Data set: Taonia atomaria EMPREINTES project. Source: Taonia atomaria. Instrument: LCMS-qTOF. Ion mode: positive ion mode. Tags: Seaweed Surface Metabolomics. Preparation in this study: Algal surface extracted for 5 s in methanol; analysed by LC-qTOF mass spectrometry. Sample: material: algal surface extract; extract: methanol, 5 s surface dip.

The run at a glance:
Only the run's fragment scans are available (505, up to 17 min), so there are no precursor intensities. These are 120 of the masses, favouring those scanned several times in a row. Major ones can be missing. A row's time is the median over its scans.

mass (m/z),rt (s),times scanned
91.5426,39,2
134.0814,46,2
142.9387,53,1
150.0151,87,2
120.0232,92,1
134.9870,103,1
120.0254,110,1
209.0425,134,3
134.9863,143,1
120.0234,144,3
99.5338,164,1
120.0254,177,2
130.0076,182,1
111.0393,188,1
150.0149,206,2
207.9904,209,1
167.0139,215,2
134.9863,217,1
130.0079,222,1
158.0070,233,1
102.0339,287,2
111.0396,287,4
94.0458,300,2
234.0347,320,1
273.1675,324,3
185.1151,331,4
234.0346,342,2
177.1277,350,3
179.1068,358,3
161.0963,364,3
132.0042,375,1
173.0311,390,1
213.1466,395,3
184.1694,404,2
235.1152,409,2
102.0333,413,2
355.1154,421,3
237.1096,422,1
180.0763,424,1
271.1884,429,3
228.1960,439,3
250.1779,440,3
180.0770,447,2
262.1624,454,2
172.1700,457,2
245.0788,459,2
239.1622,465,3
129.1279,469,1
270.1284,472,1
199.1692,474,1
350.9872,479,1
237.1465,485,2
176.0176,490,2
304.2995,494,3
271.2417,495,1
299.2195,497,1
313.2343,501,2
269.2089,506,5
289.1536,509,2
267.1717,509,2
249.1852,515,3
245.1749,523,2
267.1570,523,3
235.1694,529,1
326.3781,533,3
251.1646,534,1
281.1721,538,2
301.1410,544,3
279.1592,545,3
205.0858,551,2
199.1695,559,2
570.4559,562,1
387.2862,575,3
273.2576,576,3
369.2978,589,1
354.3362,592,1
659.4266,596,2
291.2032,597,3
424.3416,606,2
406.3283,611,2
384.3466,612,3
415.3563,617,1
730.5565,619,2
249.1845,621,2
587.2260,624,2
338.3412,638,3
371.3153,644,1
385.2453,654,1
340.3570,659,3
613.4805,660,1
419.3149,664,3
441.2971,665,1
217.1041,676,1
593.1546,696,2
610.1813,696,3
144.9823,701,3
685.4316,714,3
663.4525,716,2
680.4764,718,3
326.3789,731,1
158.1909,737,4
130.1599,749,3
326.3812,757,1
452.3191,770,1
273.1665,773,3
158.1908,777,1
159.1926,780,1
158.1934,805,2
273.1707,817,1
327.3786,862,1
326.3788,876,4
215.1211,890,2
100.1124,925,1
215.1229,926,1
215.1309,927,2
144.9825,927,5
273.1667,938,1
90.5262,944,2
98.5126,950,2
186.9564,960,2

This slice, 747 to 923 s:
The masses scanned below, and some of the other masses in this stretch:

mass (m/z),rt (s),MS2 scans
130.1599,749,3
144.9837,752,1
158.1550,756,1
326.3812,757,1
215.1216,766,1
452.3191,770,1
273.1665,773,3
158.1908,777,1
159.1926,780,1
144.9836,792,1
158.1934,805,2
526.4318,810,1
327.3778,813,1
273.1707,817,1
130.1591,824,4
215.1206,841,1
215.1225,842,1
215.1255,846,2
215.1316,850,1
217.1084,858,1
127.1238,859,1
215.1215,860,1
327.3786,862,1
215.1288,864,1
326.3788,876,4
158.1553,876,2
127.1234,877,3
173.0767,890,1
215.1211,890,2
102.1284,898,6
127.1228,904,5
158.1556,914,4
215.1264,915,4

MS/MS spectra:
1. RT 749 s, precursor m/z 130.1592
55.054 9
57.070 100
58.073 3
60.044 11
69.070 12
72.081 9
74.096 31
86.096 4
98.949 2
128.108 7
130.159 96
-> Best ion formula, uncertain: C8H20N+. A better scan would help confirm this. Estimated probability 0.57.

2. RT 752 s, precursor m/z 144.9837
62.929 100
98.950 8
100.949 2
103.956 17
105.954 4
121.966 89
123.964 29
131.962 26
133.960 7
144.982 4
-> Reads as inorganic or metal-containing ion. Estimated probability 0.80.

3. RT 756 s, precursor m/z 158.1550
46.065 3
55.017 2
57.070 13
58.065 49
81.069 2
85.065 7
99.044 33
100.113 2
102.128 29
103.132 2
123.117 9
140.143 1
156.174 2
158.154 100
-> By mass alone: 102.128 C6H16N+, 58.065 C3H8N+, 57.070 C4H9+, 46.065 C2H8N+.

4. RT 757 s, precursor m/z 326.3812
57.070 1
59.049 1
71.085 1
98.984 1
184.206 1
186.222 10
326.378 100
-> By mass alone: 71.085 C5H11+, 59.049 C3H7O+, 57.070 C4H9+.

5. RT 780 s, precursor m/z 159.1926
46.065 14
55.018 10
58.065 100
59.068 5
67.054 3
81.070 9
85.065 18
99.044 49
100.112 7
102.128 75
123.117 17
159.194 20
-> Composition C10H24N+; not identified further. Estimated probability 0.90. Likely class: Organonitrogen compounds. The selected precursor is its M+1 isotope peak.

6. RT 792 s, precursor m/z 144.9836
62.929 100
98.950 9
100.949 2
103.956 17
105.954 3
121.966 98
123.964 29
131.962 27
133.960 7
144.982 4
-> Reads as inorganic or metal-containing ion. Estimated probability 0.80.

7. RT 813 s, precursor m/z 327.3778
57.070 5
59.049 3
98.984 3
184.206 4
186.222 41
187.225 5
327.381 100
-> Tentatively Didecyl-dimethylammonium, CCCCCCCCCC[N+](C)(C)CCCCCCCCCC or a related isomer (C22H48N, [M]+). The selected precursor is its M+1 isotope peak. Estimated probability 0.56.

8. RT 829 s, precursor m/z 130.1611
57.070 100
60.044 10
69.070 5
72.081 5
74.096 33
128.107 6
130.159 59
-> By mass alone: 72.081 C4H10N+.

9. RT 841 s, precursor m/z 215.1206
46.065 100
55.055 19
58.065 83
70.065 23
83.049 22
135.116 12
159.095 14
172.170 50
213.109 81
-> By mass alone: 135.116 C10H15+, 70.065 C4H8N+, 58.065 C3H8N+, 55.055 C4H7+, 46.065 C2H8N+.

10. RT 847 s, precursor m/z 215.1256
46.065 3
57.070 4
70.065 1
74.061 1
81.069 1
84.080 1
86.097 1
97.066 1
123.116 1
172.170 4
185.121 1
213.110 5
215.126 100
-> By mass alone: 86.097 C5H12N+, 84.080 C5H10N+, 70.065 C4H8N+, 57.070 C4H9+, 46.065 C2H8N+.

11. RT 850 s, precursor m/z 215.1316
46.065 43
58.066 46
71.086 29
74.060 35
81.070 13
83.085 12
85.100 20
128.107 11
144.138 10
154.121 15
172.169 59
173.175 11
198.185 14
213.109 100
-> By mass alone: 85.100 C6H13+, 81.070 C6H9+, 71.086 C5H11+, 58.066 C3H8N+, 46.065 C2H8N+.

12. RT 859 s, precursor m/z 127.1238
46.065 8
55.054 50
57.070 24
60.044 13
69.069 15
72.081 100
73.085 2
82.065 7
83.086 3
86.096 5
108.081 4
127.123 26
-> Ion C7H15N2+, likely [M+H]+ of C7H14N2; structure open. Estimated probability 0.85.

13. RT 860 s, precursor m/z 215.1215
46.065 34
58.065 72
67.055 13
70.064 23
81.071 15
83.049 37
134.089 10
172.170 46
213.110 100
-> By mass alone: 81.071 C6H9+, 70.064 C4H8N+, 67.055 C5H7+, 58.065 C3H8N+, 46.065 C2H8N+.

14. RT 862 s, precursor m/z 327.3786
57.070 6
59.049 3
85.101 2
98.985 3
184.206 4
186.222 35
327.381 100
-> Composition C22H48N+; not identified further. The selected precursor is its M+1 isotope peak. Estimated probability 0.93.

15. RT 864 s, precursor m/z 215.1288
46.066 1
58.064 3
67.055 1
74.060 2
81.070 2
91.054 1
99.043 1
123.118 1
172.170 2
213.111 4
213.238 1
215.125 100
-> By mass alone: 81.070 C6H9+, 67.055 C5H7+, 58.064 C3H8N+, 46.066 C2H8N+.

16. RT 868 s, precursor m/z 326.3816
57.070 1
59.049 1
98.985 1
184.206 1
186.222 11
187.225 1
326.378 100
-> By mass alone: 59.049 C3H7O+, 57.070 C4H9+.

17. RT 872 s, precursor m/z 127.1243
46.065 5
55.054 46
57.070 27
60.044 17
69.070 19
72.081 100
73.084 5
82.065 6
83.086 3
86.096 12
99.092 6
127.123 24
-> Assigned ions: 72.081 C4H10N+, 55.054 C4H7+. Ion C7H15N2+, likely [M+H]+ of C7H14N2; structure open. Estimated probability 0.85.

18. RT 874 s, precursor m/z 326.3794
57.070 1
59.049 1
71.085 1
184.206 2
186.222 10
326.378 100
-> By mass alone: 59.049 C3H7O+, 57.070 C4H9+.

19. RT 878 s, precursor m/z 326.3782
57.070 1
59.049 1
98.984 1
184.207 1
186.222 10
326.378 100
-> Peaks explained: 186.222 C12H28N+, 184.207 C12H26N+, 57.070 C4H9+. Tentatively Didecyl-dimethylammonium, CCCCCCCCCC[N+](C)(C)CCCCCCCCCC or a related isomer (C22H48N, [M]+). Estimated probability 0.60.

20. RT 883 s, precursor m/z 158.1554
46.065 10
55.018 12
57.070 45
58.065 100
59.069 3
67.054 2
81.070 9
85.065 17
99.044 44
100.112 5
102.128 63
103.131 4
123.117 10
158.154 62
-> By mass alone: 102.128 C6H16N+, 58.065 C3H8N+, 57.070 C4H9+, 46.065 C2H8N+.

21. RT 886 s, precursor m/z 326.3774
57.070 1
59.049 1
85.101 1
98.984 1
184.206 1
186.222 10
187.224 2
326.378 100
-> [M]+ of C22H48N; probably Didecyl-dimethylammonium, CCCCCCCCCC[N+](C)(C)CCCCCCCCCC or a near isomer. Estimated probability 0.74. Likely class: Organonitrogen compounds.

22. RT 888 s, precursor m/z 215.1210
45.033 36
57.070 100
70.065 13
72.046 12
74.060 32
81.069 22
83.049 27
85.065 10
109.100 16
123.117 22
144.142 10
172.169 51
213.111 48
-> By mass alone: 123.117 C9H15+, 74.060 C3H8NO+, 70.065 C4H8N+, 57.070 C4H9+, 45.033 C2H5O+.

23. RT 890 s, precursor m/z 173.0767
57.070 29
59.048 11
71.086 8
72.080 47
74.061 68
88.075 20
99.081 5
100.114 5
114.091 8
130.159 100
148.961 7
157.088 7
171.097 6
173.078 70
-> By mass alone: 74.061 C3H8NO+, 71.086 C5H11+, 59.048 C3H7O+, 57.070 C4H9+.

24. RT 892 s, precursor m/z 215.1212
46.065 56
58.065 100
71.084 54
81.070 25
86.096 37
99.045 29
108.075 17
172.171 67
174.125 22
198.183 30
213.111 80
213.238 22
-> By mass alone: 86.096 C5H12N+, 81.070 C6H9+, 71.084 C5H11+, 58.065 C3H8N+, 46.065 C2H8N+.

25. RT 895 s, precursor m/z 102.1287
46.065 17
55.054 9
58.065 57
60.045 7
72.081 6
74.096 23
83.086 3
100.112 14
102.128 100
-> Ion C6H16N+, likely [M+H]+ of C6H15N; structure open. Estimated probability 0.85. Likely class: Organonitrogen compounds.
Ranked candidates for C6H15N [M+H]+:
- 0.21 Triethylamine, CCN(CC)CC
- 0.21 hexylamine, CCCCCCN
- 0.58 not listed

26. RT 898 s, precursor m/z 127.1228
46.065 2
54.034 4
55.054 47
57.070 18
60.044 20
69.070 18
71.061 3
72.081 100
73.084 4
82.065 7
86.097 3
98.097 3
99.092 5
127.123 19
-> Fragment formulas: 72.081 C4H10N+, 69.070 C5H9+, 57.070 C4H9+, 55.054 C4H7+. Ion C7H15N2+, likely [M+H]+ of C7H14N2; structure open. Estimated probability 0.90.

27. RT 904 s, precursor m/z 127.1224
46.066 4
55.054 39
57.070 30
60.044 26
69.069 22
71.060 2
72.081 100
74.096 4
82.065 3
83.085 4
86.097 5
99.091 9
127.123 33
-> Fragment formulas: 72.081 C4H10N+, 69.069 C5H9+, 57.070 C4H9+, 55.054 C4H7+. Ion C7H15N2+, likely [M+H]+ of C7H14N2; structure open. Estimated probability 0.89.

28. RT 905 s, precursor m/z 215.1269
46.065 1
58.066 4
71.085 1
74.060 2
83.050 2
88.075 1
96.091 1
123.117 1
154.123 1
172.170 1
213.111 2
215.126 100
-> By mass alone: 123.117 C9H15+, 83.050 C5H7O+, 71.085 C5H11+, 58.066 C3H8N+, 46.065 C2H8N+.

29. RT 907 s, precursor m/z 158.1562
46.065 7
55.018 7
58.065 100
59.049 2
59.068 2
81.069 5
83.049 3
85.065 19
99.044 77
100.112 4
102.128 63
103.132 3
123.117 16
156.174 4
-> No confident match or formula.

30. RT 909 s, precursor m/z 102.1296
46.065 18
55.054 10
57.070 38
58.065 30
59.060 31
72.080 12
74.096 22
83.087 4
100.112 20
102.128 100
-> Ion C6H16N+, likely [M+H]+ of C6H15N; structure open. Estimated probability 0.86.
Ranked candidates for C6H15N [M+H]+:
- 0.21 Triethylamine, CCN(CC)CC
- 0.21 hexylamine, CCCCCCN
- 0.58 not listed

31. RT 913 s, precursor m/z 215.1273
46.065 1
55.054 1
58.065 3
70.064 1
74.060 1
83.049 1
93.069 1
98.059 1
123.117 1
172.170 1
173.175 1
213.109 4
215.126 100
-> By mass alone: 123.117 C9H15+, 70.064 C4H8N+, 58.065 C3H8N+, 55.054 C4H7+, 46.065 C2H8N+.

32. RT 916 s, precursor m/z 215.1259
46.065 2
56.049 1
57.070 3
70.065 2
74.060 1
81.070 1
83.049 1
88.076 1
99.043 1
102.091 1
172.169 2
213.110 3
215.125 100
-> By mass alone: 81.070 C6H9+, 70.065 C4H8N+, 57.070 C4H9+, 56.049 C3H6N+, 46.065 C2H8N+.

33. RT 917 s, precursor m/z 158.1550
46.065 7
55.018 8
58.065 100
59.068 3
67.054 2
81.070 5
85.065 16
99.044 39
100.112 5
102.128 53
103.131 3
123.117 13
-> By mass alone: 102.128 C6H16N+, 58.065 C3H8N+, 46.065 C2H8N+.

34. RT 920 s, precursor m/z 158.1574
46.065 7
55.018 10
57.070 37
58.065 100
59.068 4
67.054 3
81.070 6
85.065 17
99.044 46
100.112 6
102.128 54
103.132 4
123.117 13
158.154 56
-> No annotation.

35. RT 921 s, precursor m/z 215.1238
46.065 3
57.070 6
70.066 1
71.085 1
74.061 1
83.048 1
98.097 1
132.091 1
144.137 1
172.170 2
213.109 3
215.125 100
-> By mass alone: 98.097 C6H12N+, 74.061 C3H8NO+, 71.085 C5H11+, 57.070 C4H9+, 46.065 C2H8N+.

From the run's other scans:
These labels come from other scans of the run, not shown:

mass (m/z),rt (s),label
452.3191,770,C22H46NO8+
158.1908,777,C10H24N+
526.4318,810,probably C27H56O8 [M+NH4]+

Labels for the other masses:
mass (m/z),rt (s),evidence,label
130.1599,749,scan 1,tentatively C8H20N+
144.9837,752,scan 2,probably an inorganic or metal-containing ion
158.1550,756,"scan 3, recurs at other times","unknown (perhaps background, or a peak's tail)"
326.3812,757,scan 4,unknown
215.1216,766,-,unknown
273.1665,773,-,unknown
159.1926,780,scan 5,perhaps an isotope peak of C10H24N+
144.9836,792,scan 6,probably an inorganic or metal-containing ion
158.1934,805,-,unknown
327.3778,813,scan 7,perhaps an isotope peak of C22H48N+
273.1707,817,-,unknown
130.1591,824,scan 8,unknown
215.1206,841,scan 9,unknown
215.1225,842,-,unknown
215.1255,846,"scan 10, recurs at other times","unknown (perhaps background, or a peak's tail)"
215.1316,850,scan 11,unknown
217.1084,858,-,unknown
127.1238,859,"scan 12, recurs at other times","probably C7H14N2 [M+H]+ (perhaps background, or a peak's tail)"
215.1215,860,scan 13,unknown
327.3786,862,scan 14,perhaps an isotope peak of C22H48N+
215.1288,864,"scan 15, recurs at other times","unknown (perhaps background, or a peak's tail)"
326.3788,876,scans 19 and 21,"likely Didecyl-dimethylammonium or an isomer, C22H48N [M]+, usually a lab contaminant"
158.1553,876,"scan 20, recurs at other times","unknown (perhaps background, or a peak's tail)"
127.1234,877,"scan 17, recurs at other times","probably C7H14N2 [M+H]+ (perhaps background, or a peak's tail)"
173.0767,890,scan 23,unknown
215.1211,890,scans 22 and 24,unknown
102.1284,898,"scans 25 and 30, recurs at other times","probably C6H15N [M+H]+ (perhaps background, or a peak's tail)"
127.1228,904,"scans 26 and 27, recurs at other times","probably C7H14N2 [M+H]+ (perhaps background, or a peak's tail)"
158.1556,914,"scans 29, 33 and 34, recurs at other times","unknown (perhaps background, or a peak's tail)"
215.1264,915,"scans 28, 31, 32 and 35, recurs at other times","unknown (perhaps background, or a peak's tail)"